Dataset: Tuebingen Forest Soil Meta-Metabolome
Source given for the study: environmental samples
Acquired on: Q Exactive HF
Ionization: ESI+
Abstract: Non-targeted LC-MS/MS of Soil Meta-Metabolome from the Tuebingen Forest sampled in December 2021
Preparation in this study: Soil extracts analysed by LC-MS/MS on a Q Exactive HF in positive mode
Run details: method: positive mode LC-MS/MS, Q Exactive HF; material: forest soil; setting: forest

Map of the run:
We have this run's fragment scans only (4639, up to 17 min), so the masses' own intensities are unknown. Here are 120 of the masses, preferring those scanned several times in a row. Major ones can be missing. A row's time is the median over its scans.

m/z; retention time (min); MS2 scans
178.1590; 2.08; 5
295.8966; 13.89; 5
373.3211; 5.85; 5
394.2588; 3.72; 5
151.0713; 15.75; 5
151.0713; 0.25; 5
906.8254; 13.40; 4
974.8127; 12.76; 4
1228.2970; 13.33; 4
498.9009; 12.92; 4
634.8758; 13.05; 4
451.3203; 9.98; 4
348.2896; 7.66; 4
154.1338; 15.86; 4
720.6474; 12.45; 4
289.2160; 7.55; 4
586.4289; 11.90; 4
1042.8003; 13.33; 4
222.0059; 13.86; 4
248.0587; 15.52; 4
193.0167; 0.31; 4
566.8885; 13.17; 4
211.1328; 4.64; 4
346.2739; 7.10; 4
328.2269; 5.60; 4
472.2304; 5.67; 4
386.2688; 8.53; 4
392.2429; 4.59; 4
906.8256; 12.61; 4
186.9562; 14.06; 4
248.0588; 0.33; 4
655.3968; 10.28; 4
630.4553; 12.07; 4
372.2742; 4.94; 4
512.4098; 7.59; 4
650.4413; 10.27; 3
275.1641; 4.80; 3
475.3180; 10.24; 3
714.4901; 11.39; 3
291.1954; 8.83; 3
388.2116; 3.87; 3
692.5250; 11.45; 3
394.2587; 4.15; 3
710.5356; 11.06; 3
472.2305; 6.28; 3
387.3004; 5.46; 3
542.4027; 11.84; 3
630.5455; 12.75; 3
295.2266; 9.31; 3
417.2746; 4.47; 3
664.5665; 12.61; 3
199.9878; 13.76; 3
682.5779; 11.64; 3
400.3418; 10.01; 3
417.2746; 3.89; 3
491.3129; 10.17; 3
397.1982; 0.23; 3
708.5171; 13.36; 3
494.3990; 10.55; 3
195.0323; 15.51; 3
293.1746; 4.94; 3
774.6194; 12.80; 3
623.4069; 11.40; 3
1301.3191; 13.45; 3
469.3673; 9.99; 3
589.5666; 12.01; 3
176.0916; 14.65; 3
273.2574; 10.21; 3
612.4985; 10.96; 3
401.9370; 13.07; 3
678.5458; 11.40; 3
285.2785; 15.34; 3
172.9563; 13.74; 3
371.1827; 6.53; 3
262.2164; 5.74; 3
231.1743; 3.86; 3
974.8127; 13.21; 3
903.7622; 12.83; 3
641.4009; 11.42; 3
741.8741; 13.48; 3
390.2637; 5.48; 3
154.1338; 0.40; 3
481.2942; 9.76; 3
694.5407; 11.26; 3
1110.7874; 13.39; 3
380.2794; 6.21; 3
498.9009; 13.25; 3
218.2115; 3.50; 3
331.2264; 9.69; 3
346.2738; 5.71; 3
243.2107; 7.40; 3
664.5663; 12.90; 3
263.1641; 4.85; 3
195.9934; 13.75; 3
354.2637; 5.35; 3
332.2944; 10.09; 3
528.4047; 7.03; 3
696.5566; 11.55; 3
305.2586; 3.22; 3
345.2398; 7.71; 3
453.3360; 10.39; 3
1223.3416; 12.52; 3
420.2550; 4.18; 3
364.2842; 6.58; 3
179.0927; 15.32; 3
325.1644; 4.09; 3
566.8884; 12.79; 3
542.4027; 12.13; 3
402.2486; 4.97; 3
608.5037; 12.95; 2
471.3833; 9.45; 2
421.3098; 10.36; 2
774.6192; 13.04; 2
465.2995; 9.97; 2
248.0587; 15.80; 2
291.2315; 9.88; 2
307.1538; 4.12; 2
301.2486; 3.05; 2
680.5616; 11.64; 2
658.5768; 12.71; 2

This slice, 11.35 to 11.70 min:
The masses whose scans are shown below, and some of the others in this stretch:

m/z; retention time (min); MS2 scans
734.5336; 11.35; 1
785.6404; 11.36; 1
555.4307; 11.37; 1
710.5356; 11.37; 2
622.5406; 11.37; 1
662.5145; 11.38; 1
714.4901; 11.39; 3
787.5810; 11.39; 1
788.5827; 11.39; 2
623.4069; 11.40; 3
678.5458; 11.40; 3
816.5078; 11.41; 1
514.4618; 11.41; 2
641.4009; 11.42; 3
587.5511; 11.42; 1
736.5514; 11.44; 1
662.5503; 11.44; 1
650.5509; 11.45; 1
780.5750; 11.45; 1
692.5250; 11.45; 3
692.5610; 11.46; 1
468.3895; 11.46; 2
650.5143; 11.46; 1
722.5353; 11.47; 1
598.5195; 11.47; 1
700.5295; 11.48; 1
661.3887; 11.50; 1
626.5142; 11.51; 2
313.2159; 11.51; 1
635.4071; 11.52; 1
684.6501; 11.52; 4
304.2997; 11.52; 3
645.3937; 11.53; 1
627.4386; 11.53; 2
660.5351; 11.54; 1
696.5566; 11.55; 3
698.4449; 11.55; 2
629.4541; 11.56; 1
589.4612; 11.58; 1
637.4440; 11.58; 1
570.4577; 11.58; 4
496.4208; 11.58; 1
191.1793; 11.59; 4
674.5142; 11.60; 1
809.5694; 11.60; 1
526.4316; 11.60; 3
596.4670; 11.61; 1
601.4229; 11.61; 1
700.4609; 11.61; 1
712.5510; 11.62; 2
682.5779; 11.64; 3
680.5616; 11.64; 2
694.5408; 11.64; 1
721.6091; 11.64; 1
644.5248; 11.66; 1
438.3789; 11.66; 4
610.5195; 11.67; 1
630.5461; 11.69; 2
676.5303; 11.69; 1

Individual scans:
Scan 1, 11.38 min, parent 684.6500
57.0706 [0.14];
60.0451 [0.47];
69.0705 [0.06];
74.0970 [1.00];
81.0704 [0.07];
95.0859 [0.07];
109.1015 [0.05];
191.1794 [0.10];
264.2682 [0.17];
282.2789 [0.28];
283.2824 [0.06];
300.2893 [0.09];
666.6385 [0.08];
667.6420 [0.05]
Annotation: Likely formula C42H85NO5 ([M+H]+, ion C42H86NO5+). Estimated probability 0.99.
Fragment ions: 57.0706 = C4H9+; 60.0451 = C2H6NO+; 69.0705 = C5H9+; 74.0970 = C4H12N+; 81.0704 = C6H9+; 95.0859 = C7H11+; 109.1015 = C8H13+; 191.1794 = C14H23+; 264.2682 = C18H34N+; 282.2789 = C18H36NO+; 300.2893 = C18H38NO2+

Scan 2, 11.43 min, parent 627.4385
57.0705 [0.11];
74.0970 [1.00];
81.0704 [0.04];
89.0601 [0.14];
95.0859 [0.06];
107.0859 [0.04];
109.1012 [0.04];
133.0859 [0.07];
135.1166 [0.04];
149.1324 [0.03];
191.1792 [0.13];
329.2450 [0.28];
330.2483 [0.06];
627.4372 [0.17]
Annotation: Composition C40H60NaO4+; not identified further. This ion alone may not settle the call. Some main peaks are unassigned, so the spectrum may be mixed.

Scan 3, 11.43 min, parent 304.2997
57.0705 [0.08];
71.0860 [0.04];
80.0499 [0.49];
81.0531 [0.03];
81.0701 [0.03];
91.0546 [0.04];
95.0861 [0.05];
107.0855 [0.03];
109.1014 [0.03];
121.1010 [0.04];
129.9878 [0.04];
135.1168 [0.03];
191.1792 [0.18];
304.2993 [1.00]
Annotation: [M]+ of C21H38N; probably Cetylpyridinium, CCCCCCCCCCCCCCCC[n+]1ccccc1 or a near isomer. Estimated probability 0.78.
Fragment ions: 57.0705 = C4H9+; 71.0860 = C5H11+; 80.0499 = C5H6N+; 81.0701 = C6H9+; 91.0546 = C7H7+; 95.0861 = C7H11+; 107.0855 = C8H11+; 109.1014 = C8H13+; 191.1792 = C14H23+; 304.2993 = C21H38N+ precursor

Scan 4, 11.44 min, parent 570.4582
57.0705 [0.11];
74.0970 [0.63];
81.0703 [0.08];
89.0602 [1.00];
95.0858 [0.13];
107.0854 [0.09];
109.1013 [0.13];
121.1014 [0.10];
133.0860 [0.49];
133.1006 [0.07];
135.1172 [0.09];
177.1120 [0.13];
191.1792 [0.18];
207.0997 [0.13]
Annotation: Best ion formula, uncertain: C29H64NO9+. This scan alone may not settle the call. Estimated probability 0.74.
Fragment ions: 57.0705 = C4H9+; 81.0703 = C6H9+; 89.0602 = C4H9O2+; 95.0858 = C7H11+; 107.0854 = C8H11+; 109.1013 = C8H13+; 177.1120 = C8H17O4+; 191.1792 = C14H23+

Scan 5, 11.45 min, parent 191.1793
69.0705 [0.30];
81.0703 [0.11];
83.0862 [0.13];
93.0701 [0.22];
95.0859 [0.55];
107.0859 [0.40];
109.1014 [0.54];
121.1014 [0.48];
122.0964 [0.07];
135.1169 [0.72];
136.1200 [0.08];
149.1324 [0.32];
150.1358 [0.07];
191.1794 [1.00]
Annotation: Composition C14H23+; not identified further. Estimated probability 1.00.
Fragment ions: 69.0705 = C5H9+; 81.0703 = C6H9+; 83.0862 = C6H11+; 93.0701 = C7H9+ loss of C7H14; 95.0859 = C7H11+ loss of C7H12; 107.0859 = C8H11+ loss of C6H12; 109.1014 = C8H13+ loss of C6H10; 149.1324 = C11H17+ loss of C3H6; 191.1794 = C14H23+ precursor

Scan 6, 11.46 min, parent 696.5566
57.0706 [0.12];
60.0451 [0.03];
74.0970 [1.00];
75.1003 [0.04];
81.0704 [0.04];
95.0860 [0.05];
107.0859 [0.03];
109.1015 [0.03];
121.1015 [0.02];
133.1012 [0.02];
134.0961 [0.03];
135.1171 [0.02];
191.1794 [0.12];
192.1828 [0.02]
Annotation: Tentative formulas, best first: C44H74NO5+, score 0.57. If C44H74NO5+: assigned ions: 191.1794 C14H23+, 95.0860 C7H11+, 57.0706 C4H9+.

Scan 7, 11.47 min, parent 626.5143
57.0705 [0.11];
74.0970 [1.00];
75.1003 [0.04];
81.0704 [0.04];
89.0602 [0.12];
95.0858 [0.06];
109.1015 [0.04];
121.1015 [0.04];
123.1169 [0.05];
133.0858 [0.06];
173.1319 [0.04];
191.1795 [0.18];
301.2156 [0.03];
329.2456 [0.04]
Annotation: Composition C40H68NO4+; not identified further. Estimated probability 0.96.
Fragment ions: 57.0705 = C4H9+; 81.0704 = C6H9+; 95.0858 = C7H11+; 109.1015 = C8H13+; 191.1795 = C14H23+

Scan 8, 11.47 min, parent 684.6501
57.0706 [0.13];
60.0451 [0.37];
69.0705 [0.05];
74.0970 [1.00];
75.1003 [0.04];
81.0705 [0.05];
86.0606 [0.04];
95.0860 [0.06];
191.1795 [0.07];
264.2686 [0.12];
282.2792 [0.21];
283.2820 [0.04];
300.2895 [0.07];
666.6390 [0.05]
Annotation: Likely formula C42H85NO5 ([M+H]+, ion C42H86NO5+). Estimated probability 0.99.
Fragment ions: 57.0706 = C4H9+; 60.0451 = C2H6NO+; 69.0705 = C5H9+; 74.0970 = C4H12N+; 81.0705 = C6H9+; 86.0606 = C4H8NO+; 95.0860 = C7H11+; 191.1795 = C14H23+; 264.2686 = C18H34N+; 282.2792 = C18H36NO+; 300.2895 = C18H38NO2+; 666.6390 = C42H84NO4+ loss of H2O

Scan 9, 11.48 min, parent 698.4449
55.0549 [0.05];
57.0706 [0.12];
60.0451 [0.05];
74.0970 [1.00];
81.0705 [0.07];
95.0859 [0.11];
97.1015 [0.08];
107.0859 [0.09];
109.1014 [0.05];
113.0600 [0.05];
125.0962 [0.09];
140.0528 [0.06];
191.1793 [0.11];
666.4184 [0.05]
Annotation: Tentative formulas, best first: C37H64NO11+, score 0.08. Small ions: 125.0962 C8H13O+, 107.0859 C8H11+, 97.1015 C7H13+, 95.0859 C7H11+, 81.0705 C6H9+, 74.0970 C4H12N+.

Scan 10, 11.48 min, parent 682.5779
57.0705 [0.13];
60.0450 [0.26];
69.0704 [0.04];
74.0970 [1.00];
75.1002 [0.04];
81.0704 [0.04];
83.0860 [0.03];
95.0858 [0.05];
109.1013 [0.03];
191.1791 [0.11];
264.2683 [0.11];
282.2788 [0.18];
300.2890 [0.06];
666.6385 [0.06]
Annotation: Tentative formulas, best first: C44H76NO4+, score 0.16. Small ions: 74.0970 C4H12N+.

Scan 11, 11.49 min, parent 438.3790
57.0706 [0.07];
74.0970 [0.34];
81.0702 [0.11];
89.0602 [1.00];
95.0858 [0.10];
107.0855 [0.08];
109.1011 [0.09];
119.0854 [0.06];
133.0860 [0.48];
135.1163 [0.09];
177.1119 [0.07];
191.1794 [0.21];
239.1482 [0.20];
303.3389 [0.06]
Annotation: Best ion formula, uncertain: C23H52NO6+. Estimated probability 0.59.
Fragment ions: 57.0706 = C4H9+; 81.0702 = C6H9+; 95.0858 = C7H11+; 107.0855 = C8H11+; 109.1011 = C8H13+; 119.0854 = C9H11+; 191.1794 = C14H23+

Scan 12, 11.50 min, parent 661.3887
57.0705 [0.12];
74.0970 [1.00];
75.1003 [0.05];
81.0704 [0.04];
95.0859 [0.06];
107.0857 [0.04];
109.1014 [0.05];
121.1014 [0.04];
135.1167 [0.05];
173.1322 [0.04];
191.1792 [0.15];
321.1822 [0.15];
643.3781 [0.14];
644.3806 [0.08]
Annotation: Small ions: 109.1014 C8H13+, 95.0859 C7H11+, 74.0970 C4H12N+.

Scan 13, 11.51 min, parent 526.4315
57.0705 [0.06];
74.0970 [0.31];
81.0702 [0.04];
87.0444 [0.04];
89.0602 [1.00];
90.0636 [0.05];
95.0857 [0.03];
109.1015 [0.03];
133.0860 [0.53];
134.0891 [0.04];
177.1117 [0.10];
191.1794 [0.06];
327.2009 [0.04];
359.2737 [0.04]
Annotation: Best ion formula, uncertain: C27H60NO8+. Estimated probability 0.62. Likely class: Organooxygen compounds.
Fragment ions: 57.0705 = C4H9+; 191.1794 = C14H23+

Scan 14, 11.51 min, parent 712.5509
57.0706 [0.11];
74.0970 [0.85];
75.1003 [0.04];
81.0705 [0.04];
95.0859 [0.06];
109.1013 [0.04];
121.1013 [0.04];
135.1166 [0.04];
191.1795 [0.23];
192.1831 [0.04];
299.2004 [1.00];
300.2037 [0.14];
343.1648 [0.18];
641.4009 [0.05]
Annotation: Small ions: 95.0859 C7H11+, 74.0970 C4H12N+.

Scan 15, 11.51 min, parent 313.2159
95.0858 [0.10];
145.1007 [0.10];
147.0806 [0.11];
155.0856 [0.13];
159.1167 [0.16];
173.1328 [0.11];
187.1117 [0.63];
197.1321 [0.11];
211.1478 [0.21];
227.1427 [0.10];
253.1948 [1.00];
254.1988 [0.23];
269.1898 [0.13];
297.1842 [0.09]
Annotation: Composition C21H29O2+; not identified further. Estimated probability 1.00.
Fragment ions: 95.0858 = C7H11+; 147.0806 = C10H11O+; 155.0856 = C12H11+; 187.1117 = C13H15O+; 197.1321 = C15H17+; 211.1478 = C16H19+; 227.1427 = C16H19O+ loss of C5H10O; 253.1948 = C19H25+ loss of C2H4O2; 269.1898 = C19H25O+ loss of C2H4O
Possible structures (probability): COC(=O)C1(C)CCCC2(C)c3ccc(C(C)C)cc3C(O)CC12 as [M+H-H2O]+ (0.14); COC1CC2C(C)(C(=O)O)CCCC2(C)c2ccc(C(C)C)cc21 as [M+H-H2O]+ (0.04); COC(=O)C12CCCC(C)(C)C1C=Cc1cc(C(C)C)ccc12 as [M+H]+ (0.04); not listed (0.78)

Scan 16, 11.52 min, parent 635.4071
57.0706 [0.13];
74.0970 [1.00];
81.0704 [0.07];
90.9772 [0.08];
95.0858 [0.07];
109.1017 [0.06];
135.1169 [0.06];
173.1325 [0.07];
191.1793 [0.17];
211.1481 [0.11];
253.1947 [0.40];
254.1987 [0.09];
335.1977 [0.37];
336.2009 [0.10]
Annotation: Small ions: 109.1017 C8H13+, 95.0858 C7H11+, 81.0704 C6H9+, 74.0970 C4H12N+.

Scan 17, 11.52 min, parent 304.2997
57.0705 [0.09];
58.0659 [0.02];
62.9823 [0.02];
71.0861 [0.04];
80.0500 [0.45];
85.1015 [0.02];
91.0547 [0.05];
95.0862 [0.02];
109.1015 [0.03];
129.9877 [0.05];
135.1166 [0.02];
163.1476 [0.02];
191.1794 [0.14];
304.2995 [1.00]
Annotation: [M]+ of C21H38N; probably Cetylpyridinium, CCCCCCCCCCCCCCCC[n+]1ccccc1 or a near isomer. Estimated probability 0.88.
Fragment ions: 57.0705 = C4H9+; 58.0659 = C3H8N+; 71.0861 = C5H11+; 80.0500 = C5H6N+; 91.0547 = C7H7+; 95.0862 = C7H11+; 109.1015 = C8H13+; 163.1476 = C12H19+; 191.1794 = C14H23+; 304.2995 = C21H38N+ precursor

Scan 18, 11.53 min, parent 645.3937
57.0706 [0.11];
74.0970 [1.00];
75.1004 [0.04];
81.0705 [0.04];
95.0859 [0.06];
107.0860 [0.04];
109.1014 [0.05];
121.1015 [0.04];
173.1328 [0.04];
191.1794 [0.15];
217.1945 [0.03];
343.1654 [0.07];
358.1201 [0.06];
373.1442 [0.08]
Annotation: Small ions: 109.1014 C8H13+, 95.0859 C7H11+, 74.0970 C4H12N+.

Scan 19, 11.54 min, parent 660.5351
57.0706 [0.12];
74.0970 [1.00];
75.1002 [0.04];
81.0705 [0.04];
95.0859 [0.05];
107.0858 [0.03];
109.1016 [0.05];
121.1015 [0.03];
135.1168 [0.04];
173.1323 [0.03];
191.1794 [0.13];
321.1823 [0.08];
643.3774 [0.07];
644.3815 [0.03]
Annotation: Tentative formulas, best first: C44H70NO3+, score 0.59. If C44H70NO3+: assigned product ions: 191.1794 C14H23+, 109.1016 C8H13+, 95.0859 C7H11+, 57.0706 C4H9+.

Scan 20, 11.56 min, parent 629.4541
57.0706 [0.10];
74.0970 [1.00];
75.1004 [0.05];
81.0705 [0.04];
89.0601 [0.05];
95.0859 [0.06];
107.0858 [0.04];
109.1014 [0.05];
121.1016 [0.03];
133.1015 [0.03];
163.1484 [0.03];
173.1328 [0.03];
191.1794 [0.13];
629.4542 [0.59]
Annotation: Composition C40H62NaO4+; not identified further. This ion alone may not settle the call. Some main peaks are unassigned, so the spectrum may be mixed.

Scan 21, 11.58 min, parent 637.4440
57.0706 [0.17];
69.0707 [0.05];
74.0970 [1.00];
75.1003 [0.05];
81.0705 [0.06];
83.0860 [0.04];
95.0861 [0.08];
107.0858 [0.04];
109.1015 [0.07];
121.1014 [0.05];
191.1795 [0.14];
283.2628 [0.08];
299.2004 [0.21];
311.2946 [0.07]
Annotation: Small ions: 109.1015 C8H13+, 95.0861 C7H11+, 81.0705 C6H9+, 74.0970 C4H12N+.

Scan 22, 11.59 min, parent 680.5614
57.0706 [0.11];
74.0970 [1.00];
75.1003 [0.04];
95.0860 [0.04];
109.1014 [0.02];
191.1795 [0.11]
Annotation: Tentative formulas, best first: C44H74NO4+, score 0.78. If C44H74NO4+: assigned ions: 191.1795 C14H23+, 57.0706 C4H9+.

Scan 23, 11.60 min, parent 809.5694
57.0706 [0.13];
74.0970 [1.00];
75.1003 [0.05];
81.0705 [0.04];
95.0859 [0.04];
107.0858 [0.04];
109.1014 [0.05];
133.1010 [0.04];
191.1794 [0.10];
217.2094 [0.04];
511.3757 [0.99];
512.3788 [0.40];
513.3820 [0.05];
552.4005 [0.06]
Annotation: Small ions: 109.1014 C8H13+, 74.0970 C4H12N+.

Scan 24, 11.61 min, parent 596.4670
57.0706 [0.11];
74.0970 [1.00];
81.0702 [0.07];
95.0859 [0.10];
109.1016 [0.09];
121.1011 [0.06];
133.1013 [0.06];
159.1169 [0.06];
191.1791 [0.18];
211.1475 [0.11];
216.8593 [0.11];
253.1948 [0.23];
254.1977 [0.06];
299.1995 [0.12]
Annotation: Best ion formula, uncertain: C38H62NO4+. Estimated probability 0.85.
Fragment ions: 57.0706 = C4H9+; 81.0702 = C6H9+; 95.0859 = C7H11+; 109.1016 = C8H13+; 191.1791 = C14H23+; 253.1948 = C19H25+

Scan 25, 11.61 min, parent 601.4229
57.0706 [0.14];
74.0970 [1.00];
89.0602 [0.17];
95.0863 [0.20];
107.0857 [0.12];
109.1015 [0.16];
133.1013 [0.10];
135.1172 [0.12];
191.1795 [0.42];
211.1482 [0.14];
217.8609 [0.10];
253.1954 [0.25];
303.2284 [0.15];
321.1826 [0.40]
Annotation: Best ion formula, uncertain: C38H58NaO4+. This ion alone may not settle the call. Estimated probability 0.83.
Fragment ions: 57.0706 = C4H9+; 95.0863 = C7H11+; 107.0857 = C8H11+; 109.1015 = C8H13+; 191.1795 = C14H23+; 211.1482 = C16H19+; 253.1954 = C19H25+; 321.1826 = C20H26NaO2+

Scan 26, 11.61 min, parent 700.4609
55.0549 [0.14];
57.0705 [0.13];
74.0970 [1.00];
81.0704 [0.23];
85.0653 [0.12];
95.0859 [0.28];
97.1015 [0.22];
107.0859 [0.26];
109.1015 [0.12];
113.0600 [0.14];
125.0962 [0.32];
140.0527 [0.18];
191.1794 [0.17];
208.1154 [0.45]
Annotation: Small ions: 125.0962 C8H13O+, 113.0600 C6H9O2+, 109.1015 C8H13+, 107.0859 C8H11+, 97.1015 C7H13+, 95.0859 C7H11+, 85.0653 C5H9O+, 81.0704 C6H9+, 74.0970 C4H12N+.

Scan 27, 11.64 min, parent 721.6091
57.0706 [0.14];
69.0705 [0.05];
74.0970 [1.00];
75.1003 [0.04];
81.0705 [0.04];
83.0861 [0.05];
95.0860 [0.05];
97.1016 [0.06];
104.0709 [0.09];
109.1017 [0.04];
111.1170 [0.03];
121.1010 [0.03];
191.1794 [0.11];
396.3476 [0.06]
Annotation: Tentative formulas, best first: C43H81N2O6+, score 0.21. Small ions: 104.0709 C4H10NO2+, 97.1016 C7H13+, 95.0860 C7H11+, 83.0861 C6H11+, 74.0970 C4H12N+.

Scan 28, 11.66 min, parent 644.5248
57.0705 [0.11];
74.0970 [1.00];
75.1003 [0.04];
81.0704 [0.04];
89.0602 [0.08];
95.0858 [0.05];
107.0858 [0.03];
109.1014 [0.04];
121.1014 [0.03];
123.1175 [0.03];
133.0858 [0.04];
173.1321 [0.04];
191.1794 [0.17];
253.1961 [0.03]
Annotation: Composition C40H70NO5+; not identified further. Estimated probability 0.96.
Fragment ions: 57.0705 = C4H9+; 81.0704 = C6H9+; 95.0858 = C7H11+; 109.1014 = C8H13+; 191.1794 = C14H23+

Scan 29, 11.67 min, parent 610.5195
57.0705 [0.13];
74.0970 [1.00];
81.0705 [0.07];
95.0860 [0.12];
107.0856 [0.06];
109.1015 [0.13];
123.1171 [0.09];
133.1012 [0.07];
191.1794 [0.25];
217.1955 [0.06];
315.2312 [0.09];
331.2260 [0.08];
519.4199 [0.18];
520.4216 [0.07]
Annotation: Best ion formula, uncertain: C40H68NO3+. This ion alone may not settle the call. Estimated probability 0.86.
Fragment ions: 57.0705 = C4H9+; 74.0970 = C4H12N+; 81.0705 = C6H9+; 95.0860 = C7H11+; 107.0856 = C8H11+; 109.1015 = C8H13+; 191.1794 = C14H23+; 217.1955 = C16H25+

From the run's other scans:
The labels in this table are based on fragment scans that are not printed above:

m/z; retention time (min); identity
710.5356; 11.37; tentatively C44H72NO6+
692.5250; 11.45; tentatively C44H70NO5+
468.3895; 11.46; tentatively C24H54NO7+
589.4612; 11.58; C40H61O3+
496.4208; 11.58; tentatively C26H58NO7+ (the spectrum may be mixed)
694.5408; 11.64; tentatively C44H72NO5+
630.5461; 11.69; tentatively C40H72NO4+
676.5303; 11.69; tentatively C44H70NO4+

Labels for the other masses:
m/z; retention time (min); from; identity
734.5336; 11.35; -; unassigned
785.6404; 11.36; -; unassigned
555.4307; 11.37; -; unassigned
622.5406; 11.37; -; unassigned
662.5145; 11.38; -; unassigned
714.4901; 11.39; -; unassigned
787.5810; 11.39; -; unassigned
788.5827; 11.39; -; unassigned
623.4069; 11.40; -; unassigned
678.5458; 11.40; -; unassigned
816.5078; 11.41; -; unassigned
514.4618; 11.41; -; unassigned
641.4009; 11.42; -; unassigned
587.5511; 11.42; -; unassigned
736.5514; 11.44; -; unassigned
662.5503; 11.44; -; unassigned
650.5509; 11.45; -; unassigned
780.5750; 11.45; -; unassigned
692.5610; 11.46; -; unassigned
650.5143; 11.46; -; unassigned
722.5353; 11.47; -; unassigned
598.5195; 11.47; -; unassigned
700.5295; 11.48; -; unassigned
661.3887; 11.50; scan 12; unassigned
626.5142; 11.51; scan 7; C40H68NO4+
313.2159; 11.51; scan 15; C21H29O2+
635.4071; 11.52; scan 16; unassigned
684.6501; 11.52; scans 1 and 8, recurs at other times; probably C42H85NO5 [M+H]+ (perhaps background, or a peak's tail)
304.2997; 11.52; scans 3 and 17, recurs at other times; likely Cetylpyridinium or an isomer, C21H38N [M]+, usually a lab contaminant (perhaps background, or a peak's tail)
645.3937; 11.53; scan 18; unassigned
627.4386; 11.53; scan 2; probably C40H60NaO4+ (the spectrum may be mixed)
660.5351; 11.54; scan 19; unassigned
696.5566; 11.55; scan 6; unassigned
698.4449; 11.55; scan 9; unassigned
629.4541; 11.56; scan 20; probably C40H62NaO4+ (the spectrum may be mixed)
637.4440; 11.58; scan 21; unassigned
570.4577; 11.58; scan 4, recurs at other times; tentatively C29H64NO9+ (perhaps background, or a peak's tail)
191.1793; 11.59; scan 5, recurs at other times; C14H23+ (perhaps background, or a peak's tail)
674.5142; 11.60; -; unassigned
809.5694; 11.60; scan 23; unassigned
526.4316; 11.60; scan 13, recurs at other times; tentatively C27H60NO8+ (perhaps background, or a peak's tail)
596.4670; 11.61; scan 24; tentatively C38H62NO4+
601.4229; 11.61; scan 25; tentatively C38H58NaO4+
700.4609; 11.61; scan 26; unassigned
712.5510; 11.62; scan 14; unassigned
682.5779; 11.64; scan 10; unassigned
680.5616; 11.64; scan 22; unassigned
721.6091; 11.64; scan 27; unassigned
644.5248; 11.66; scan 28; C40H70NO5+
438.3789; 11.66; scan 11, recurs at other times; tentatively C23H52NO6+ (perhaps background, or a peak's tail)
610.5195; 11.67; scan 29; tentatively C40H68NO3+